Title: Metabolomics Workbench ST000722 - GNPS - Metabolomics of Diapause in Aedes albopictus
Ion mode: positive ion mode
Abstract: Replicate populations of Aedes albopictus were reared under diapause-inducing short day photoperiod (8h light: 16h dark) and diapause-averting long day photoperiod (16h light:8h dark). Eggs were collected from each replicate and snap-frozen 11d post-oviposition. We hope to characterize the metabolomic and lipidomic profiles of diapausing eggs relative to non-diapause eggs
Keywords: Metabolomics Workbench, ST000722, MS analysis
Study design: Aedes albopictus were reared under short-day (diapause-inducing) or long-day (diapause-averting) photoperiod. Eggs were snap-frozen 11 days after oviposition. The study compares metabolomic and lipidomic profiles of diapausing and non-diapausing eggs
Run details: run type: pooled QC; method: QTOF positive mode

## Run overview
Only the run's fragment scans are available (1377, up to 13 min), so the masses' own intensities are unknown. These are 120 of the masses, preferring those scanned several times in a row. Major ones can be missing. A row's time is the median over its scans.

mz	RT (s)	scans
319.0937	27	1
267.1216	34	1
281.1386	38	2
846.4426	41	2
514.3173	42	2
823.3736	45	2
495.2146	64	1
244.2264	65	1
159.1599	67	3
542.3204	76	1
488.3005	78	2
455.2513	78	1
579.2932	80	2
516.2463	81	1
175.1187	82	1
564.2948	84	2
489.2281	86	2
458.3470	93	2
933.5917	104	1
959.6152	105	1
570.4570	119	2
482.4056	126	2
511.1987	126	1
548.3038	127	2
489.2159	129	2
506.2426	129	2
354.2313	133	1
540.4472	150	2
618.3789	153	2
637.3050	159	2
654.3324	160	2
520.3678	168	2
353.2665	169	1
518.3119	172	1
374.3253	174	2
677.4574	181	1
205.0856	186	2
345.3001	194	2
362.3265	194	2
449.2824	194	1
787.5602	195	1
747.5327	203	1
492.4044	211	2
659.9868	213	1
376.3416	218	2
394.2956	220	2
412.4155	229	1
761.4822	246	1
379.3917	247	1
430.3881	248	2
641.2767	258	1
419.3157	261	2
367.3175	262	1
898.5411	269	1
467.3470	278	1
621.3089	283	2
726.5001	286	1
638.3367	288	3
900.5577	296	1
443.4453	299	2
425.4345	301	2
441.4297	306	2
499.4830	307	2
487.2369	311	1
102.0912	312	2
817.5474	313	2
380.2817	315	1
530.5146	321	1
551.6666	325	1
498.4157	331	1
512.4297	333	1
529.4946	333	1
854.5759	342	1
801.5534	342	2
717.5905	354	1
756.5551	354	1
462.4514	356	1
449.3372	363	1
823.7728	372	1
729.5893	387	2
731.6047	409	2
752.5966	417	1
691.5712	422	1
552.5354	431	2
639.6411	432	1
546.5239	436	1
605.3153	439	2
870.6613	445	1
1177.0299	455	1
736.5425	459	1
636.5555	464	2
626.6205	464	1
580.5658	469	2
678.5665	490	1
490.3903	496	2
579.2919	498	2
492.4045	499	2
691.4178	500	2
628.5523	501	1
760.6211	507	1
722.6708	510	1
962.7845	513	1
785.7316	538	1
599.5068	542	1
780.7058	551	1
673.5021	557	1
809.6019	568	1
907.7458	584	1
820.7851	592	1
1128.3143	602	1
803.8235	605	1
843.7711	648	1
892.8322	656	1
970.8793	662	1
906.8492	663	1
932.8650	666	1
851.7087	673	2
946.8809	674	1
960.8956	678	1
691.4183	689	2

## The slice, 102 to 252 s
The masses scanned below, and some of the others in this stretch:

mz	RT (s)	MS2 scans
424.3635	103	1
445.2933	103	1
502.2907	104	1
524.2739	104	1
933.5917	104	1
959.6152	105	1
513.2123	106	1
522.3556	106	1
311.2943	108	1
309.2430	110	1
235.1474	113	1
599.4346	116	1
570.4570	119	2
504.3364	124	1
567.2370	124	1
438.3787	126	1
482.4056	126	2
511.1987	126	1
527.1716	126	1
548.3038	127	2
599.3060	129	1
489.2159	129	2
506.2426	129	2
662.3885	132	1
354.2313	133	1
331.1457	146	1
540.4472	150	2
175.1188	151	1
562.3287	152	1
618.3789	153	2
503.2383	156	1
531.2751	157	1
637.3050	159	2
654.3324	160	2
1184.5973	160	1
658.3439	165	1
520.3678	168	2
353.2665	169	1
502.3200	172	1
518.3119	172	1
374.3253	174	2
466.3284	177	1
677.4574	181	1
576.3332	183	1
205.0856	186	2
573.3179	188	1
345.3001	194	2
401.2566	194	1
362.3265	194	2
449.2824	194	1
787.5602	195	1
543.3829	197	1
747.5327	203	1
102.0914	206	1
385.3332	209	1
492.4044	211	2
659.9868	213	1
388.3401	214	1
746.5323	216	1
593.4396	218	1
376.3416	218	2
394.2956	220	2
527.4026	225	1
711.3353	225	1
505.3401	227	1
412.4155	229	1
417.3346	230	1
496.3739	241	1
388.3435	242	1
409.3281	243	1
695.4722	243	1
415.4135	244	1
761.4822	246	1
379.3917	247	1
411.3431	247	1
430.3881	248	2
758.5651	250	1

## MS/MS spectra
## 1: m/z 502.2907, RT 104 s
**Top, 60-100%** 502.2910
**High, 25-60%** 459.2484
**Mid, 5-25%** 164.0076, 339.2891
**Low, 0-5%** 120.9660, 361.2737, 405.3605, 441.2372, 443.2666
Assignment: C23H46NO7P, seen as [M+Na]+: LPE 18:1. Compound class: lysophosphatidylethanolamine.
Annotated peaks: 164.0076 C2H8NNaO4P+; 339.2891 C21H39O3+; 441.2372 C21H39NaO6P+; 459.2484 C21H41NaO7P+; 502.2910 C23H46NNaO7P+ precursor

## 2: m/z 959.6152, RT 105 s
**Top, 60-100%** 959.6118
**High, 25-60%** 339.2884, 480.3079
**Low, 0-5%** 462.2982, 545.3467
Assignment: Elutes with scan 1, and together they fit one molecule, C23H46NO7P, as [M+Na]+ there and [2M+H]+ here. A weak lead: LPE 18:1, C23H46NO7P, [2M+H]+. This ion alone may not settle the call. (p = 0.52).
Annotated peaks: 339.2884 C21H39O3+; 959.6118 C46H93N2O14P2+ precursor

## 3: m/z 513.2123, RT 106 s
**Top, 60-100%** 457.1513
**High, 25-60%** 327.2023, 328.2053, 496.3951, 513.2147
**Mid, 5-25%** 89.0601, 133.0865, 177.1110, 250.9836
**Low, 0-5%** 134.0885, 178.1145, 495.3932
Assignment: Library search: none. No formula scored well. Precursor loses C4H8 to 457.1513. By mass alone: 133.0865 C6H13O3+, 89.0601 C4H9O2+. Commonly read as 133.0865 (polyethylene glycol unit), though other structures fit.

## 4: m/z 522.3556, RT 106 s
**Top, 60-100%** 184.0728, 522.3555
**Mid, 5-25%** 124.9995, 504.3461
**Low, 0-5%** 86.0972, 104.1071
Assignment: Fragments are those of a lysophosphatidylcholine. Mass fits LPC 18:1, C26H52NO7P, as [M+H]+.
Annotated peaks: 124.9995 C2H6O4P+; 184.0728 C5H15NO4P+; 504.3461 C26H51NO6P+; 522.3555 C26H53NO7P+ precursor

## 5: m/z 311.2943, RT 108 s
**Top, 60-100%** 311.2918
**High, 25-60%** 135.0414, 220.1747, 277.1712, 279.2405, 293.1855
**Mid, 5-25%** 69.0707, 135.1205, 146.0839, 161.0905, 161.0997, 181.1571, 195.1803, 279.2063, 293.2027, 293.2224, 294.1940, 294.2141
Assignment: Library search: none. No formula scored well. By mass alone: 69.0707 C5H9+.

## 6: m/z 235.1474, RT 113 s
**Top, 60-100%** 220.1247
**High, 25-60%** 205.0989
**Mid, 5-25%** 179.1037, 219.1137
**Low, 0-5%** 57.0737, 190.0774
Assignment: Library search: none. Ranked ion formulas (unconfirmed): C18H19+, score 0.78.

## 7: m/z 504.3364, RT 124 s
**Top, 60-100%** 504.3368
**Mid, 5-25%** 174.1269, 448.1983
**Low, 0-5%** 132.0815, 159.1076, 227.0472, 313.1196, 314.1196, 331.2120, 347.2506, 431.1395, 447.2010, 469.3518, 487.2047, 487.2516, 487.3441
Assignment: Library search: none. Ranked ion formulas (unconfirmed): C26H50NO6S+, score 0.09. By mass alone: 174.1269 C12H16N+.

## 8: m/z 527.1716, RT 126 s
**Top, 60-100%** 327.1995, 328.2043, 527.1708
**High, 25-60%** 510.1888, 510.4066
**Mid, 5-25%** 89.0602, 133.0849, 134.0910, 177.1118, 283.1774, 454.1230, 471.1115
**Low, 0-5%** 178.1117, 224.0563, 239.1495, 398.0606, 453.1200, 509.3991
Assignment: Best ion formula, uncertain: C23H38KO7P2+. This ion alone may not settle the call. (p = 0.71).
Annotated peaks: 89.0602 C4H9O2+; 133.0849 C6H13O3+; 177.1118 C8H17O4+; 328.2043 C21H28O3+•; 454.1230 C23H29KO3P2+•; 471.1115 C19H30KO7P2+; 527.1708 C23H38KO7P2+ precursor

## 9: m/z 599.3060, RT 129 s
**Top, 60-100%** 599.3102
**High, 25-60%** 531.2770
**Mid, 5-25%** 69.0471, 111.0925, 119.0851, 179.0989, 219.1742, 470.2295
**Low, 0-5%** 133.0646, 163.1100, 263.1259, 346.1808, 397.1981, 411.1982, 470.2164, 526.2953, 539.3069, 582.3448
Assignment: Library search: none. No formula scored well. By mass alone: 119.0851 C9H11+, 111.0925 C6H11N2+.

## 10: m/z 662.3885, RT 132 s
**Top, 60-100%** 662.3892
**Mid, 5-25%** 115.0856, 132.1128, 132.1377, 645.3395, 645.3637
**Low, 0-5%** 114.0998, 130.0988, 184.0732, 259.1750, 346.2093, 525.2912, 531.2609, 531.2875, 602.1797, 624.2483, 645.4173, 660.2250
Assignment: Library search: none. No formula scored well. Precursor loses NH3 to 645.3637. By mass alone: 132.1377 C7H18NO+, 132.1128 C5H14N3O+, 115.0856 C5H11N2O+.

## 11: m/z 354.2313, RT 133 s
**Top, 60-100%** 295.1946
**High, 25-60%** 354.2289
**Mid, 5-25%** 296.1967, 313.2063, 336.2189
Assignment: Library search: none. Ranked ion formulas (unconfirmed): C16H36NO5S+, score 0.11.

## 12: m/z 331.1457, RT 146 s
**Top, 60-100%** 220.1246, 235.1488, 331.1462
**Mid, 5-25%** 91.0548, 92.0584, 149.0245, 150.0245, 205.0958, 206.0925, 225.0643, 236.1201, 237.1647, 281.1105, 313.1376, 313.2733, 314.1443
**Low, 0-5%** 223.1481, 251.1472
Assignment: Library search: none. Ranked ion formulas (unconfirmed): C18H23N2O2S+, score 0.18. By mass alone: 91.0548 C7H7+.

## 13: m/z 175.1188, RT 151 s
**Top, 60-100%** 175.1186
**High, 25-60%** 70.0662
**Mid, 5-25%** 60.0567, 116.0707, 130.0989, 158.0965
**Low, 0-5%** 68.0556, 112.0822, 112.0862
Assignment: Level 2: Arginine | C6H14N4O2 | [M+H]+ | C(CCC(N)C(=O)O)NC(=N)N. Class: Organic acids and derivatives / Carboxylic acids and derivatives.
Annotated peaks: 116.0707 C5H10NO2+; 175.1186 C6H15N4O2+ precursor

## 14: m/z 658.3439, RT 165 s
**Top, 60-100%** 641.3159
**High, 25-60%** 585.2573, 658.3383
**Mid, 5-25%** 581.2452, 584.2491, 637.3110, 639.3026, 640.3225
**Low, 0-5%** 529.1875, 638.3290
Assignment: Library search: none. Ranked ion formulas (unconfirmed): C39H46F2N3O4+, score 0.10. Precursor loses NH3 to 641.3159.

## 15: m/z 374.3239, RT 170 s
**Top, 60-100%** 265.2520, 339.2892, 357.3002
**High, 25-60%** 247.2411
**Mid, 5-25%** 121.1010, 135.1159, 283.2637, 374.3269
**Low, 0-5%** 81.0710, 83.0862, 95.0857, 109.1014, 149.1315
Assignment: [M+NH4]+ of MG 18:1, C21H40O4. (p = 0.91).
Annotated peaks: 121.1010 C9H13+; 135.1159 C10H15+; 149.1315 C11H17+; 247.2411 C18H31+; 265.2520 C18H33O+; 283.2637 C18H35O2+; 339.2892 C21H39O3+; 357.3002 C21H41O4+; 374.3269 C21H44NO4+ precursor

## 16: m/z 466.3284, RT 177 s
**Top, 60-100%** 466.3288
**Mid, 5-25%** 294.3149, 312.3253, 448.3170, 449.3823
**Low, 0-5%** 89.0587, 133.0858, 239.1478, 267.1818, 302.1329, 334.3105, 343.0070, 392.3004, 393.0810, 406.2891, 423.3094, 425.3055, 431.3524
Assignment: Likely formula C23H48NO6P ([M+H]+, ion C23H49NO6P+). (p = 0.87). Likely class: Glycerophospholipids.
Annotated peaks: 294.3149 C20H40N+; 312.3253 C20H42NO+; 334.3105 C22H40NO+; 448.3170 C23H47NO5P+; 466.3288 C23H49NO6P+ precursor
Structure candidates for C23H48NO6P [M+H]+, most likely first: CCCCCCCCC=CCCCCCCCCNCCOP(=O)(O)OCC(O)CO (in silico): 11%; CCCCCCCCC=CCCCCCCCCC(CN)OP(=O)(O)OCC(O)CO: 6%; none of these: 83%

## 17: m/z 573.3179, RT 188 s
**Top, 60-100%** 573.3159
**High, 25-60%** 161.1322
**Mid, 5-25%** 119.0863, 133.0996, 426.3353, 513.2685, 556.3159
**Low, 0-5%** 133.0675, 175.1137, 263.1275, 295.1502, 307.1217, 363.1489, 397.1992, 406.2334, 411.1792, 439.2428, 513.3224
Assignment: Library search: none. No formula scored well. By mass alone: 161.1322 C12H17+, 119.0863 C9H11+.

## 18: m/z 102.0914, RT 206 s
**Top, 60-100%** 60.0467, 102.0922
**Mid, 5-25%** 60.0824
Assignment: Best ion formula, uncertain: C5H12NO+.

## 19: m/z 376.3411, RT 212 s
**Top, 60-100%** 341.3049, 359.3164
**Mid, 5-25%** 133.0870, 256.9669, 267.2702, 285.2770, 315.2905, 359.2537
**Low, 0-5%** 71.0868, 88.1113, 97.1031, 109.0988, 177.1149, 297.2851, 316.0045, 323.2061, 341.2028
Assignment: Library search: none. Ranked ion formulas (unconfirmed): C21H46NO4+, score 0.91. If right, neutral C21H42O4, [M+NH4]+. Assuming C21H46NO4+: assigned ions: 359.3164 C21H43O4+, 341.3049 C21H41O3+, 315.2905 C19H39O3+, 285.2770 C18H37O2+. Precursor loses H2O + NH3 to 341.3049.

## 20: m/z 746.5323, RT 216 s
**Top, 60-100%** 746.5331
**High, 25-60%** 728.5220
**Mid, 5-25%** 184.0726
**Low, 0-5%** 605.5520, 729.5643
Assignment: Probably PC 32:2;O, C40H76NO9P, as [M+H]+. (p = 0.72).
Annotated peaks: 184.0726 C5H15NO4P+; 605.5520 C39H73O4+; 728.5220 C40H75NO8P+; 746.5331 C40H77NO9P+ precursor

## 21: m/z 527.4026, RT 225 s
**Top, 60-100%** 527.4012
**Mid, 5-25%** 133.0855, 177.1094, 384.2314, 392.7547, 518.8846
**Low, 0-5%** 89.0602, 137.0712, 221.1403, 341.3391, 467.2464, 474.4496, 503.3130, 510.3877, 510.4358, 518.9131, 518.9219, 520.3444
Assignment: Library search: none. No formula scored well. By mass alone: 137.0712 C7H9N2O+, 89.0602 C4H9O2+. Commonly read as 89.0602 (polyethylene glycol unit), though other structures fit.

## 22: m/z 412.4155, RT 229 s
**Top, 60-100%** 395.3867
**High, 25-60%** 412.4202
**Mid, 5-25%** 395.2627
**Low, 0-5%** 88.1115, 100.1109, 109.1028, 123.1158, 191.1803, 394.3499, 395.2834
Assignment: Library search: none. Ranked ion formulas (unconfirmed): C26H54NO2+, score 0.85. If right, neutral C26H53NO2, [M+H]+.

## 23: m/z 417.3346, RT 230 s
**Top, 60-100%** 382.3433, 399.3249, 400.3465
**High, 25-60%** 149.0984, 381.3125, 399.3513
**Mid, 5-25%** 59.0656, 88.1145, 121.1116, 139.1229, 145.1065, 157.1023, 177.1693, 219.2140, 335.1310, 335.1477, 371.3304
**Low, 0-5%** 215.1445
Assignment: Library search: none. No formula scored well. Precursor loses H2O to 399.3249, 2 H2O to 381.3125, CH2O2 to 371.3304. By mass alone: 139.1229 C8H15N2+.

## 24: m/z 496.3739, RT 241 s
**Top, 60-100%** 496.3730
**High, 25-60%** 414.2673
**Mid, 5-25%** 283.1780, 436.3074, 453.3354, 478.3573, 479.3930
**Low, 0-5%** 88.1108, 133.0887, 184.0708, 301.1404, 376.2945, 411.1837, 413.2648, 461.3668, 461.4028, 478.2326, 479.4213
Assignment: Best ion formula, uncertain: C25H55NO6P+. A better scan would help confirm this.

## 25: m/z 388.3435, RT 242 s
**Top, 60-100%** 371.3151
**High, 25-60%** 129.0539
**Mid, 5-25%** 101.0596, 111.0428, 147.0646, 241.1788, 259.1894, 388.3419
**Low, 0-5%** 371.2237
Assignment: [M+NH4]+ of C22H42O4, probably Di(2-ethylhexyl) adipate, CCCCC(CC)COC(=O)CCCCC(=O)OCC(CC)CCCC. (p = 0.85). Likely class: Fatty Acyls.
Annotated peaks: 101.0596 C5H9O2+; 129.0539 C6H9O3+; 147.0646 C6H11O4+; 259.1894 C14H27O4+; 371.3151 C22H43O4+; 388.3419 C22H46NO4+ precursor
Structure candidates for C22H42O4 [M+NH4]+, most likely first: Di(2-ethylhexyl) adipate, CCCCC(CC)COC(=O)CCCCC(=O)OCC(CC)CCCC: 85%; Dioctyl adipate, CCCCCCCCOC(=O)CCCCC(=O)OCCCCCCCC: 7%; none of these: 8%

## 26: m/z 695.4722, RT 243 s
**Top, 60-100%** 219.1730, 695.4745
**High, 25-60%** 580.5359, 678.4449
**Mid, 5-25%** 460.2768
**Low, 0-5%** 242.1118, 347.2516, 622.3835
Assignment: Best ion formula, uncertain: C40H63N4O6+. (p = 0.67).
Annotated peaks: 622.3835 C36H52N3O6+; 678.4449 C40H60N3O6+; 695.4745 C40H63N4O6+ precursor

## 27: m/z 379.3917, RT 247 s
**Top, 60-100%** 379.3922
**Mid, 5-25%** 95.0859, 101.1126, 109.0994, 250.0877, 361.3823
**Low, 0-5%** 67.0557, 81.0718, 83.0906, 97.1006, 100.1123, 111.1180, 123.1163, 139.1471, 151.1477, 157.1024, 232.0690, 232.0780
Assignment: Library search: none. No formula scored well. Precursor loses H2O to 361.3823. By mass alone: 151.1477 C11H19+, 139.1471 C10H19+, 123.1163 C9H15+, 100.1123 C6H14N+, 97.1006 C7H13+, 95.0859 C7H11+.

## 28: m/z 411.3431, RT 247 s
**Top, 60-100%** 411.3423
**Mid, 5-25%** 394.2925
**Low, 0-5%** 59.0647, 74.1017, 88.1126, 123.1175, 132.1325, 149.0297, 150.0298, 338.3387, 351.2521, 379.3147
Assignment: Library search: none. No formula scored well. By mass alone: 123.1175 C9H15+, 88.1126 C5H14N+.

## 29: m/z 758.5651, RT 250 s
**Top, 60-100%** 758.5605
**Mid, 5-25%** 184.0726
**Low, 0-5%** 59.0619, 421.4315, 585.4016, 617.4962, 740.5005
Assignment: Fragments are those of a phosphatidylcholine. Mass fits PC 34:2, C42H80NO8P, as [M+H]+.
Annotated peaks: 184.0726 C5H15NO4P+; 758.5605 C42H81NO8P+ precursor

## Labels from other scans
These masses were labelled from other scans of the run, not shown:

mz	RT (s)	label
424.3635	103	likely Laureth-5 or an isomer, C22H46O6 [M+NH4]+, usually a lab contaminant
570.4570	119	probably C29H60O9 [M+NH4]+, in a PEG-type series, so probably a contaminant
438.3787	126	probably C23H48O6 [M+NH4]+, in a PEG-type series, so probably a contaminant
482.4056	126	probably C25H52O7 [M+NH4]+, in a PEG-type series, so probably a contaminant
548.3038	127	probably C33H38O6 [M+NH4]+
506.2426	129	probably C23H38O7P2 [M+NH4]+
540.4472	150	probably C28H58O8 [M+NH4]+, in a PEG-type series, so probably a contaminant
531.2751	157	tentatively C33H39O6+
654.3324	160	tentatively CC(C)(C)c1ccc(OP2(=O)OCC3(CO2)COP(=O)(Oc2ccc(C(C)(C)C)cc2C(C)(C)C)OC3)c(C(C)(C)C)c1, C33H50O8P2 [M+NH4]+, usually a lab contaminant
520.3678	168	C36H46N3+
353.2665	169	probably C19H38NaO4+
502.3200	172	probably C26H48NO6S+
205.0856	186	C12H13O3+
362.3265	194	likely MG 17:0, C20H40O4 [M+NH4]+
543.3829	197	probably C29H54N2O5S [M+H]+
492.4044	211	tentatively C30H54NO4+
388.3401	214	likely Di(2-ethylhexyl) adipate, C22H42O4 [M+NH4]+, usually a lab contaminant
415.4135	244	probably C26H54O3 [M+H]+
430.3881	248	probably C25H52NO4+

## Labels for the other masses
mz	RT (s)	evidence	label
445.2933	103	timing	probably [M+K]+ of the molecule that gives 424.3635 (likely Laureth-5 or an isomer), usually a lab contaminant
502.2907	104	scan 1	putatively LPE 18:1, C23H46NO7P [M+Na]+
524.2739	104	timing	probably [M+2Na-H]+ of the molecule that gives 502.2907 (putatively LPE 18:1)
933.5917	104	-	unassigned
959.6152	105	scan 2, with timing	probably [2M+H]+ of the molecule that gives 502.2907 (putatively LPE 18:1)
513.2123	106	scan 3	unassigned
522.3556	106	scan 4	LPC 18:1, C26H52NO7P [M+H]+
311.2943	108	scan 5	unassigned
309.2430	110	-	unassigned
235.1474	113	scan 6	unassigned
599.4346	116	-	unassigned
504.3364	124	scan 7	unassigned
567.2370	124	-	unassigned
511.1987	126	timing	probably [M+Na]+ of the molecule that gives 506.2426 (C23H38O7P2)
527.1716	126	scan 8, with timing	probably [M+K]+ of the molecule that gives 506.2426 (C23H38O7P2)
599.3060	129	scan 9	unassigned
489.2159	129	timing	probably [M+H]+ of the molecule that gives 506.2426 (C23H38O7P2)
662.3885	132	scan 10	unassigned
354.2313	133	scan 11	unassigned
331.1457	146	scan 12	unassigned
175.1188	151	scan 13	putatively Arginine, C6H14N4O2 [M+H]+
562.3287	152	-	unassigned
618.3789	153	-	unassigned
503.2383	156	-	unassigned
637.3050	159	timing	probably [M+H]+ of the molecule that gives 654.3324 (C33H50O8P2), usually a lab contaminant
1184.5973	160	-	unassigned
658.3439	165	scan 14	unassigned
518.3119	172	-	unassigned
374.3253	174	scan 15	MG 18:1, C21H40O4 [M+NH4]+
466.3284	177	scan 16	probably C23H48NO6P [M+H]+
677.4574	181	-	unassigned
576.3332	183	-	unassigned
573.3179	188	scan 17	unassigned
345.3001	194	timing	probably [M+H]+ of the molecule that gives 362.3265 (likely MG 17:0)
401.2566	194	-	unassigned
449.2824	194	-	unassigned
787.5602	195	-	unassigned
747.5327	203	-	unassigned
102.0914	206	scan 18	tentatively C5H12NO+
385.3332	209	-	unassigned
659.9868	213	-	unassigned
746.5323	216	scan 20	likely PC 32:2;O, C40H76NO9P [M+H]+
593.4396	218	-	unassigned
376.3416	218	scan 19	unassigned
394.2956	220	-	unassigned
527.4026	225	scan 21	unassigned
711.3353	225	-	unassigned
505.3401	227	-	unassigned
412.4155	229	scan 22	unassigned
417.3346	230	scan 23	unassigned
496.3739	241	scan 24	tentatively C25H55NO6P+
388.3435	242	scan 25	likely Di(2-ethylhexyl) adipate, C22H42O4 [M+NH4]+, usually a lab contaminant
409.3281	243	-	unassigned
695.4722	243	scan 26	tentatively C40H63N4O6+
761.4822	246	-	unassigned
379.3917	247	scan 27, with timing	probably [M+H-2H2O]+ of the molecule that gives 415.4135 (C26H54O3)
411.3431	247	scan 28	unassigned
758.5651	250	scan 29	PC 34:2, C42H80NO8P [M+H]+

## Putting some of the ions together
- At 103 s, 2 masses probably come from one molecule, likely Laureth-5 or an isomer (C22H46O6), usually a lab contaminant: 424.3635 [M+NH4]+ and 445.2933 [M+K]+.
- At 104 s, 3 masses probably come from one molecule, putatively LPE 18:1 (C23H46NO7P): 502.2907 [M+Na]+, 524.2739 [M+2Na-H]+ and 959.6152 [2M+H]+.
- At 129 s, 4 masses probably come from one molecule, C23H38O7P2: 506.2426 [M+NH4]+, 489.2159 [M+H]+, 511.1987 [M+Na]+ and 527.1716 [M+K]+.
- At 160 s, 2 masses probably come from one molecule, tentatively CC(C)(C)c1ccc(OP2(=O)OCC3(CO2)COP(=O)(Oc2ccc(C(C)(C)C)cc2C(C)(C)C)OC3)c(C(C)(C)C)c1 (C33H50O8P2), usually a lab contaminant: 654.3324 [M+NH4]+ and 637.3050 [M+H]+.
- At 194 s, 2 masses probably come from one molecule, likely MG 17:0 (C20H40O4): 362.3265 [M+NH4]+ and 345.3001 [M+H]+.
- At 244 s, 2 masses probably come from one molecule, C26H54O3: 415.4135 [M+H]+ and 379.3917 [M+H-2H2O]+.